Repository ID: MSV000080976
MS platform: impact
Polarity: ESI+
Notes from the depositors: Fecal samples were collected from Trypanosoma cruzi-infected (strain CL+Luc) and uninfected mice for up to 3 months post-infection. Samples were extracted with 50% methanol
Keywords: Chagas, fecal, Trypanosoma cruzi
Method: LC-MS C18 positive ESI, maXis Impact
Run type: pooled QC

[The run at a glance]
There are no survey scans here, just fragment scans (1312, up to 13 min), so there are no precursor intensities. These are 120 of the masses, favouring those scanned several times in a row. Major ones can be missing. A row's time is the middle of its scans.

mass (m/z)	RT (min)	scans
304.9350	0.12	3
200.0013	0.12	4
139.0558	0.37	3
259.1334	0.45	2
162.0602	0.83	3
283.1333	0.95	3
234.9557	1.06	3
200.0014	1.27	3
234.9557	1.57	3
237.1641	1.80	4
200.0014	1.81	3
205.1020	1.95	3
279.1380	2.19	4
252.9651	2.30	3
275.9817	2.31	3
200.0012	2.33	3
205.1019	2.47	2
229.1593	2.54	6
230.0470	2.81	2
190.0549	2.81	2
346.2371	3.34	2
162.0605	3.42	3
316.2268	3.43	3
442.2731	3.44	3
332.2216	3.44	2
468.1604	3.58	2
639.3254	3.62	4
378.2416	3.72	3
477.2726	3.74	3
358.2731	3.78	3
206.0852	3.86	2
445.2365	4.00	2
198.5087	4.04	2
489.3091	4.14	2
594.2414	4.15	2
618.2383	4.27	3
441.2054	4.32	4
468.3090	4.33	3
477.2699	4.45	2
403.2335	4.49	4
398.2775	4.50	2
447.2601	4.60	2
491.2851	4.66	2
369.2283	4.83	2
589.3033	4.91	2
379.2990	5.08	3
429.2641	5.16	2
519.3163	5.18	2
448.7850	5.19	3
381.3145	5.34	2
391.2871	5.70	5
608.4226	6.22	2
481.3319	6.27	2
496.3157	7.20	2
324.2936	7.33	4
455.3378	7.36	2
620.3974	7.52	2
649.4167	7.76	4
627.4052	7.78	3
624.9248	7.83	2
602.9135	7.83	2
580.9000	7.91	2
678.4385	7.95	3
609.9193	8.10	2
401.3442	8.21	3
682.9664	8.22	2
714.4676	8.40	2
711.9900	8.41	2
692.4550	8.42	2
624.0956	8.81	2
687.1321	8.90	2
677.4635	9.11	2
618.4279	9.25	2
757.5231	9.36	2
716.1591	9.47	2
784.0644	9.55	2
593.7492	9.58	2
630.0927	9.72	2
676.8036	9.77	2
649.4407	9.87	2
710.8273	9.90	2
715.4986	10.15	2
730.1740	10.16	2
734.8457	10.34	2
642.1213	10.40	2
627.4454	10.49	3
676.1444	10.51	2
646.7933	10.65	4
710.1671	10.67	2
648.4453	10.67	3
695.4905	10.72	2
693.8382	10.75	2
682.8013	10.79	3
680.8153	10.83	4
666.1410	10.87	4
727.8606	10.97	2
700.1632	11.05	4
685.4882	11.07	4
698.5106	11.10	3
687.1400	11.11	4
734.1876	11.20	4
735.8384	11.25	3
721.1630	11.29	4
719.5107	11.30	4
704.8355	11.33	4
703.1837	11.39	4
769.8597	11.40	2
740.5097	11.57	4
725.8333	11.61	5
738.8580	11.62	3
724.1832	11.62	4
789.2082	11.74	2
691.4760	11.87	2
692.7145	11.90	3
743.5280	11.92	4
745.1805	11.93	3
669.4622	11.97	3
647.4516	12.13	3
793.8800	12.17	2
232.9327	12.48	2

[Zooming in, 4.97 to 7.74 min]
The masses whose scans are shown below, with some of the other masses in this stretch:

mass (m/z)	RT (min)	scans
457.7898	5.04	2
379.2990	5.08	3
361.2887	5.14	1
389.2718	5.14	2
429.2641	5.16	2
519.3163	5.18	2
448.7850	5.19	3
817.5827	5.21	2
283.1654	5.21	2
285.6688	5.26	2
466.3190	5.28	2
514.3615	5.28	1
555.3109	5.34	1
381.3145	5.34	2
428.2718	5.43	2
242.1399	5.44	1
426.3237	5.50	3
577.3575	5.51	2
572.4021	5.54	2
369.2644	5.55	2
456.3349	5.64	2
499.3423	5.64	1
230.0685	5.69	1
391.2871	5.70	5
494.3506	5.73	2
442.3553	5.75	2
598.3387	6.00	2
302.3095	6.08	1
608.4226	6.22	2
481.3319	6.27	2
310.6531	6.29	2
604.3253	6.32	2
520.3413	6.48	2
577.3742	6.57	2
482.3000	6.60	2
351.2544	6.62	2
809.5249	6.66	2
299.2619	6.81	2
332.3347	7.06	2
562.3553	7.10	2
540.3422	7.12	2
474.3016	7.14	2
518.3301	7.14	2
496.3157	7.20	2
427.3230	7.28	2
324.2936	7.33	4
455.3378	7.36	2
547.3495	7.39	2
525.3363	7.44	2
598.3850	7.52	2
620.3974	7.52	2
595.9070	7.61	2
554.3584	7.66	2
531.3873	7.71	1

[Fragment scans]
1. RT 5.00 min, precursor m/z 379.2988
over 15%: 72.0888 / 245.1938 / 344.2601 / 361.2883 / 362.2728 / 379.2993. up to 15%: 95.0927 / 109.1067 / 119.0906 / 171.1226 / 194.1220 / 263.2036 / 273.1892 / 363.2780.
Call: Best ion formula, uncertain: C22H39N2O3+.

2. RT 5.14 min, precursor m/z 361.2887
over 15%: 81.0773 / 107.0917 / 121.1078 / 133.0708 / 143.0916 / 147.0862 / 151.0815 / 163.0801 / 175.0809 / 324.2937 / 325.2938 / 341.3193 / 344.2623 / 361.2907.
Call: Best ion formula, uncertain: C22H37N2O2+. A better scan would help confirm this. Much of the strong signal is not assigned to this ion.

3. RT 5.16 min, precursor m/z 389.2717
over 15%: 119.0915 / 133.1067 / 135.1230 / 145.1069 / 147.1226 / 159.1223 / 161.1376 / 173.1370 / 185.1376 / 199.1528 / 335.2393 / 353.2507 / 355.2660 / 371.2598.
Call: The ion is C24H37O4+. A better scan would help confirm this. Much of the strong signal is not assigned to this ion.

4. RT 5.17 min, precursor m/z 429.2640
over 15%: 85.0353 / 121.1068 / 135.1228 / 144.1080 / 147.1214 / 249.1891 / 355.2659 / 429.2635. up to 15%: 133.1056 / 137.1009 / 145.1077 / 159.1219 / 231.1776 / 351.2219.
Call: Best ion formula, uncertain: C24H38NaO5+.

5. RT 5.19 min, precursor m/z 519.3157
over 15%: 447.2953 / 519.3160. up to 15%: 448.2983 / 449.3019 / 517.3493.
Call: C24H48NaO10+; most likely C24H48O10 as [M+Na]+. No structure assigned.
Chance of each structure for C24H48O10 [M+Na]+:
  CC(O)COC(C)COC(C)COC(C)COC(C)COC(C)COC(C)COCCC(=O)O, p=0.22
  CC(O)COC(C)COC(C)COC(C)COC(C)COC(C)COC(C)COC(C)C(=O)O (in silico), p=0.04
  CCCCCCCOCCOCCOCCOCCOCCOCCOCCOCCC(=O)O, p=0.03
  CC(CO)OCC(C)OCC(C)OCC(C)OCC(C)OCC(C)OCC(C)OCCC(=O)O (in silico), p=0.03
  not listed, p=0.68

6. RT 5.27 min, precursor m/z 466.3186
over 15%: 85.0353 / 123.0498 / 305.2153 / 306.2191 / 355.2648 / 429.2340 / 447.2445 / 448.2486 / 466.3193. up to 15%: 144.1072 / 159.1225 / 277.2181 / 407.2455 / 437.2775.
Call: C26H44NO6+; most likely C26H43NO6 as [M+H]+. No structure assigned. Much of the strong signal is not assigned to this ion.

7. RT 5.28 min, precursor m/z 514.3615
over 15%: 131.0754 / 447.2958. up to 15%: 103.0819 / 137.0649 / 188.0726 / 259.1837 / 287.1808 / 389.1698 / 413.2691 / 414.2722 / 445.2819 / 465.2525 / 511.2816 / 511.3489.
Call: C24H52NO10+; most likely C24H48O10 as [M+NH4]+. No structure assigned. A better scan would help confirm this.
Peaks:
  188.0726 C11H10NO2+
  414.2722 C18H40NO9+
  447.2958 C23H43O8+
Chance of each structure for C24H48O10 [M+NH4]+:
  CC(O)COC(C)COC(C)COC(C)COC(C)COC(C)COC(C)COC(C)C(=O)O (in silico), p=0.12
  not listed, p=0.88

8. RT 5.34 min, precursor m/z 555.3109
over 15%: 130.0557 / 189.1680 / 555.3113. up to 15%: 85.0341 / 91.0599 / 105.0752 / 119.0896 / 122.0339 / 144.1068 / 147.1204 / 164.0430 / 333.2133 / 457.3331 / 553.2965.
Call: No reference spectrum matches. No formula scored well. Mass differences fit H3PO4 to 457.3331.

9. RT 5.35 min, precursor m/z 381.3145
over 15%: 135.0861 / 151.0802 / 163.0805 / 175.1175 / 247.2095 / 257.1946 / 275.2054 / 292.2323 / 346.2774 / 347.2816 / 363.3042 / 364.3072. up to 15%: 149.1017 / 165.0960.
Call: Best ion formula, uncertain: C22H41N2O3+. A better scan would help confirm this.

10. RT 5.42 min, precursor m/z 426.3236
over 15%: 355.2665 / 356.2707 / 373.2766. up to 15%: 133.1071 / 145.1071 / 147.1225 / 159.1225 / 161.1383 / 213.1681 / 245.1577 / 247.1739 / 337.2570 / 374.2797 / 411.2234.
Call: [M+NH4]+ of C24H40O5; a weak lead is cholic acid, CC(CCC(=O)O)C1CCC2C3C(O)CC4CC(O)CCC4(C)C3CC(O)C12C or something close to it. A better scan would help confirm this.
Peaks:
  337.2570 C24H33O+
  355.2665 C24H35O2+
  373.2766 C24H37O3+ (loss of 2 H2O + NH3)
Chance of each structure for C24H40O5 [M+NH4]+:
  cholic acid, CC(CCC(=O)O)C1CCC2C3C(O)CC4CC(O)CCC4(C)C3CC(O)C12C, p=0.09
  1,3,12-Trihydroxycholan-24-oic acid, CC(CCC(=O)O)C1CCC2C3CCC4CC(O)CC(O)C4(C)C3CC(O)C12C, p=0.05
  CC(CCC(=O)O)C1CC(O)C2C3CCC4CC(O)CCC4(C)C3C(O)CC12C, p=0.03
  not listed, p=0.83

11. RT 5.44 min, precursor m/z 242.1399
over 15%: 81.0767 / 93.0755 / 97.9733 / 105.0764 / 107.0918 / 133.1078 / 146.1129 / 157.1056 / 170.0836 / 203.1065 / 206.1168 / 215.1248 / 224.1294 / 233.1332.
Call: Best ion formula, uncertain: C12H20NO4+. A better scan would help confirm this. Much of the strong signal is not assigned to this ion.

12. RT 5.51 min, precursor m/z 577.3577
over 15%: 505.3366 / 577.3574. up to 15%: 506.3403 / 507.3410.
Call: C27H54NaO11+; most likely C27H54O11 as [M+Na]+. No structure assigned. Another ion of the same compound would help confirm this.

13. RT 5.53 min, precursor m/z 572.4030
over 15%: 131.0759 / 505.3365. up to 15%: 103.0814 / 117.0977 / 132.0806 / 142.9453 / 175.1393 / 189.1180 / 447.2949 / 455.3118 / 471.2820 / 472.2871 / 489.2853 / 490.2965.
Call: Appears at about the same time as scan 12, and together they fit one molecule, C27H54O11, as [M+Na]+ there and [M+NH4]+ here. The ion is then C27H58NO11+.
Peaks:
  471.2820 C21H43O11+
  505.3365 C26H49O9+
Chance of each structure for C27H54O11 [M+NH4]+:
  CC(O)COC(C)COC(C)COC(C)COC(C)COC(C)COC(C)COC(C)COC(C)C(=O)O (in silico), p=0.19
  CC(O)COC(C)COC(C)COC(C)C(=O)OC(C)COC(C)COC(C)COC(C)COC(C)CO, p=0.06
  CC(O)COC(C)COC(C)COC(C)COC(C)COC(C)COC(C)COC(C)COCCC(=O)O, p=0.03
  not listed, p=0.72

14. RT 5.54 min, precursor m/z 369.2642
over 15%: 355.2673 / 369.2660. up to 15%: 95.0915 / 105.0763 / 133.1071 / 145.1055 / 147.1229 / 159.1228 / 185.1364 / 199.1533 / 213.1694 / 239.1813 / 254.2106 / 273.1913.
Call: Best ion formula, uncertain: C21H37O5+. Another ion of the same compound would help confirm this.

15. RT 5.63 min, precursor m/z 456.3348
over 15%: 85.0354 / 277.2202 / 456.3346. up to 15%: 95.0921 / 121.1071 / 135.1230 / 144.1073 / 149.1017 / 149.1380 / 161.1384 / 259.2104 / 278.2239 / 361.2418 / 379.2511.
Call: Best ion formula, uncertain: C25H46NO6+.

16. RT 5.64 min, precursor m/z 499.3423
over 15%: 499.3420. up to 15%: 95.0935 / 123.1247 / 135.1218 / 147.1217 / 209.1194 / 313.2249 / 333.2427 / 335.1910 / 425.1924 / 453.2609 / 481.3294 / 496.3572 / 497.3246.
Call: Best ion formula, uncertain: C29H48NaO5+. A better scan would help confirm this.

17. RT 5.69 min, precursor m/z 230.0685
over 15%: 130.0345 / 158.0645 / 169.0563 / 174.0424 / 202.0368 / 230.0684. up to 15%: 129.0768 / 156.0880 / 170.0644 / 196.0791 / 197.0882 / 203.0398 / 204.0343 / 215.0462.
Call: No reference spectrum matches. Formula candidates: C10H16NOS2+, score 0.18. Mass differences fit C2H4 to 202.0368.

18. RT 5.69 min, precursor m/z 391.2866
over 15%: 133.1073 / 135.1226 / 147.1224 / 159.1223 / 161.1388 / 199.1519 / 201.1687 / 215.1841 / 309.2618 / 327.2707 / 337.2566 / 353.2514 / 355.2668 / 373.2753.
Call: The ion is C24H39O4+. A better scan would help confirm this. Much of the strong signal is not assigned to this ion.

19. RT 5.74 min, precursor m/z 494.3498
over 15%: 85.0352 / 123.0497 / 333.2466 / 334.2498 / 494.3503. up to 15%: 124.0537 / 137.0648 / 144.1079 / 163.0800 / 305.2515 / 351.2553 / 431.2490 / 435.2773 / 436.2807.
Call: Best ion formula, uncertain: C28H48NO6+. A better scan would help confirm this.

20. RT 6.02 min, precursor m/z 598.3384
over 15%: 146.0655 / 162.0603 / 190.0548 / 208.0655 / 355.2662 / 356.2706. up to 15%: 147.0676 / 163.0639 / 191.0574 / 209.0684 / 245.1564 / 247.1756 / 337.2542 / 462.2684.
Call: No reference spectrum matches. Formula candidates: C31H52NO8S+, score 0.09.

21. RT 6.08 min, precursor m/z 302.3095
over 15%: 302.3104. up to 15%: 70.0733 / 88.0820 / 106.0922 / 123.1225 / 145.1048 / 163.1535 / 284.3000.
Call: The ion is C18H40NO2+. A better scan would help confirm this.

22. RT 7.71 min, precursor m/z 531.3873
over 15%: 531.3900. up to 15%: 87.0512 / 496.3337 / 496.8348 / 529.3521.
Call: Best ion formula, uncertain: C27H56NaO8+. Another ion of the same compound would help confirm this.

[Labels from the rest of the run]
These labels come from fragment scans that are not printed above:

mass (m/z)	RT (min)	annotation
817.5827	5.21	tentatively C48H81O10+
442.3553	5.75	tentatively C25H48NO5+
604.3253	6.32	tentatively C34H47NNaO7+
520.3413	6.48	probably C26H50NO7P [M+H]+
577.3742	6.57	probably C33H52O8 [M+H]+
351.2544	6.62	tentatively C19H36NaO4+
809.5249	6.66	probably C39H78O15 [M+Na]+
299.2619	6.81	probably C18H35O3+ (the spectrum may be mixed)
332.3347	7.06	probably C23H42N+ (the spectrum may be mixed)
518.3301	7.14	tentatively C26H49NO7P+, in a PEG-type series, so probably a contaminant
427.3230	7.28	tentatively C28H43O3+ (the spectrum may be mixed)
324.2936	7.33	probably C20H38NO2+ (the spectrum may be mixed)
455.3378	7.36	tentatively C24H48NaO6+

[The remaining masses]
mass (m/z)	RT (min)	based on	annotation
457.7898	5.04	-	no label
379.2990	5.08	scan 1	tentatively C22H39N2O3+
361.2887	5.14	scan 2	tentatively C22H37N2O2+ (the spectrum may be mixed)
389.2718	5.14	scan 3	probably C24H37O4+ (the spectrum may be mixed)
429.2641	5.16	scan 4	tentatively C24H38NaO5+
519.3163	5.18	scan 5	probably C24H48O10 [M+Na]+
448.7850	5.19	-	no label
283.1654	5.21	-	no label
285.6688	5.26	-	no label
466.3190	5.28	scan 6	probably C26H43NO6 [M+H]+ (the spectrum may be mixed)
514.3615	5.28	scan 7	probably C24H48O10 [M+NH4]+
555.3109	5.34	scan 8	no label
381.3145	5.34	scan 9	tentatively C22H41N2O3+
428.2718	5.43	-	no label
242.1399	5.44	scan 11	tentatively C12H20NO4+ (the spectrum may be mixed)
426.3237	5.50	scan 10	tentatively cholic acid or an isomer, C24H40O5 [M+NH4]+
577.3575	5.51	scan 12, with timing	probably [M+Na]+ of the molecule that gives 572.4021 (C27H54O11)
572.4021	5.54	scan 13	probably C27H54O11 [M+NH4]+
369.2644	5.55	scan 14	tentatively C21H37O5+
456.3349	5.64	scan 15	tentatively C25H46NO6+
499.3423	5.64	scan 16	tentatively C29H48NaO5+
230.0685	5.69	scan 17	no label
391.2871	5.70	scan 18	probably C24H39O4+ (the spectrum may be mixed)
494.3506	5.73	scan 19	tentatively C28H48NO6+
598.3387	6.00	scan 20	no label
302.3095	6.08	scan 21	probably C18H40NO2+
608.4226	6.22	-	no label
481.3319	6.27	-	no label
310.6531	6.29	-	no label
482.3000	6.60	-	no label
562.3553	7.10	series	probably an ethoxylated polymer, one of a series 44.026 Da apart in neutral mass
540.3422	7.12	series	probably an ethoxylated polymer, one of a series 44.026 Da apart in neutral mass
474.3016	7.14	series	probably an ethoxylated polymer, one of a series 44.026 Da apart in neutral mass
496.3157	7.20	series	probably an ethoxylated polymer, one of a series 44.026 Da apart in neutral mass
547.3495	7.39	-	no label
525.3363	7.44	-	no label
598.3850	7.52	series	probably an ethoxylated polymer, one of a series 44.026 Da apart in neutral mass
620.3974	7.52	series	probably an ethoxylated polymer, one of a series 44.026 Da apart in neutral mass
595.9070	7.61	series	probably an ethoxylated polymer, one of a series 44.026 Da apart in neutral mass
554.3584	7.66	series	probably an ethoxylated polymer, one of a series 44.026 Da apart in neutral mass
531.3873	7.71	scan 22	tentatively C27H56NaO8+

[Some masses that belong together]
- At 5.54 min, 2 masses probably come from one molecule, C27H54O11: 572.4021 [M+NH4]+ and 577.3575 [M+Na]+.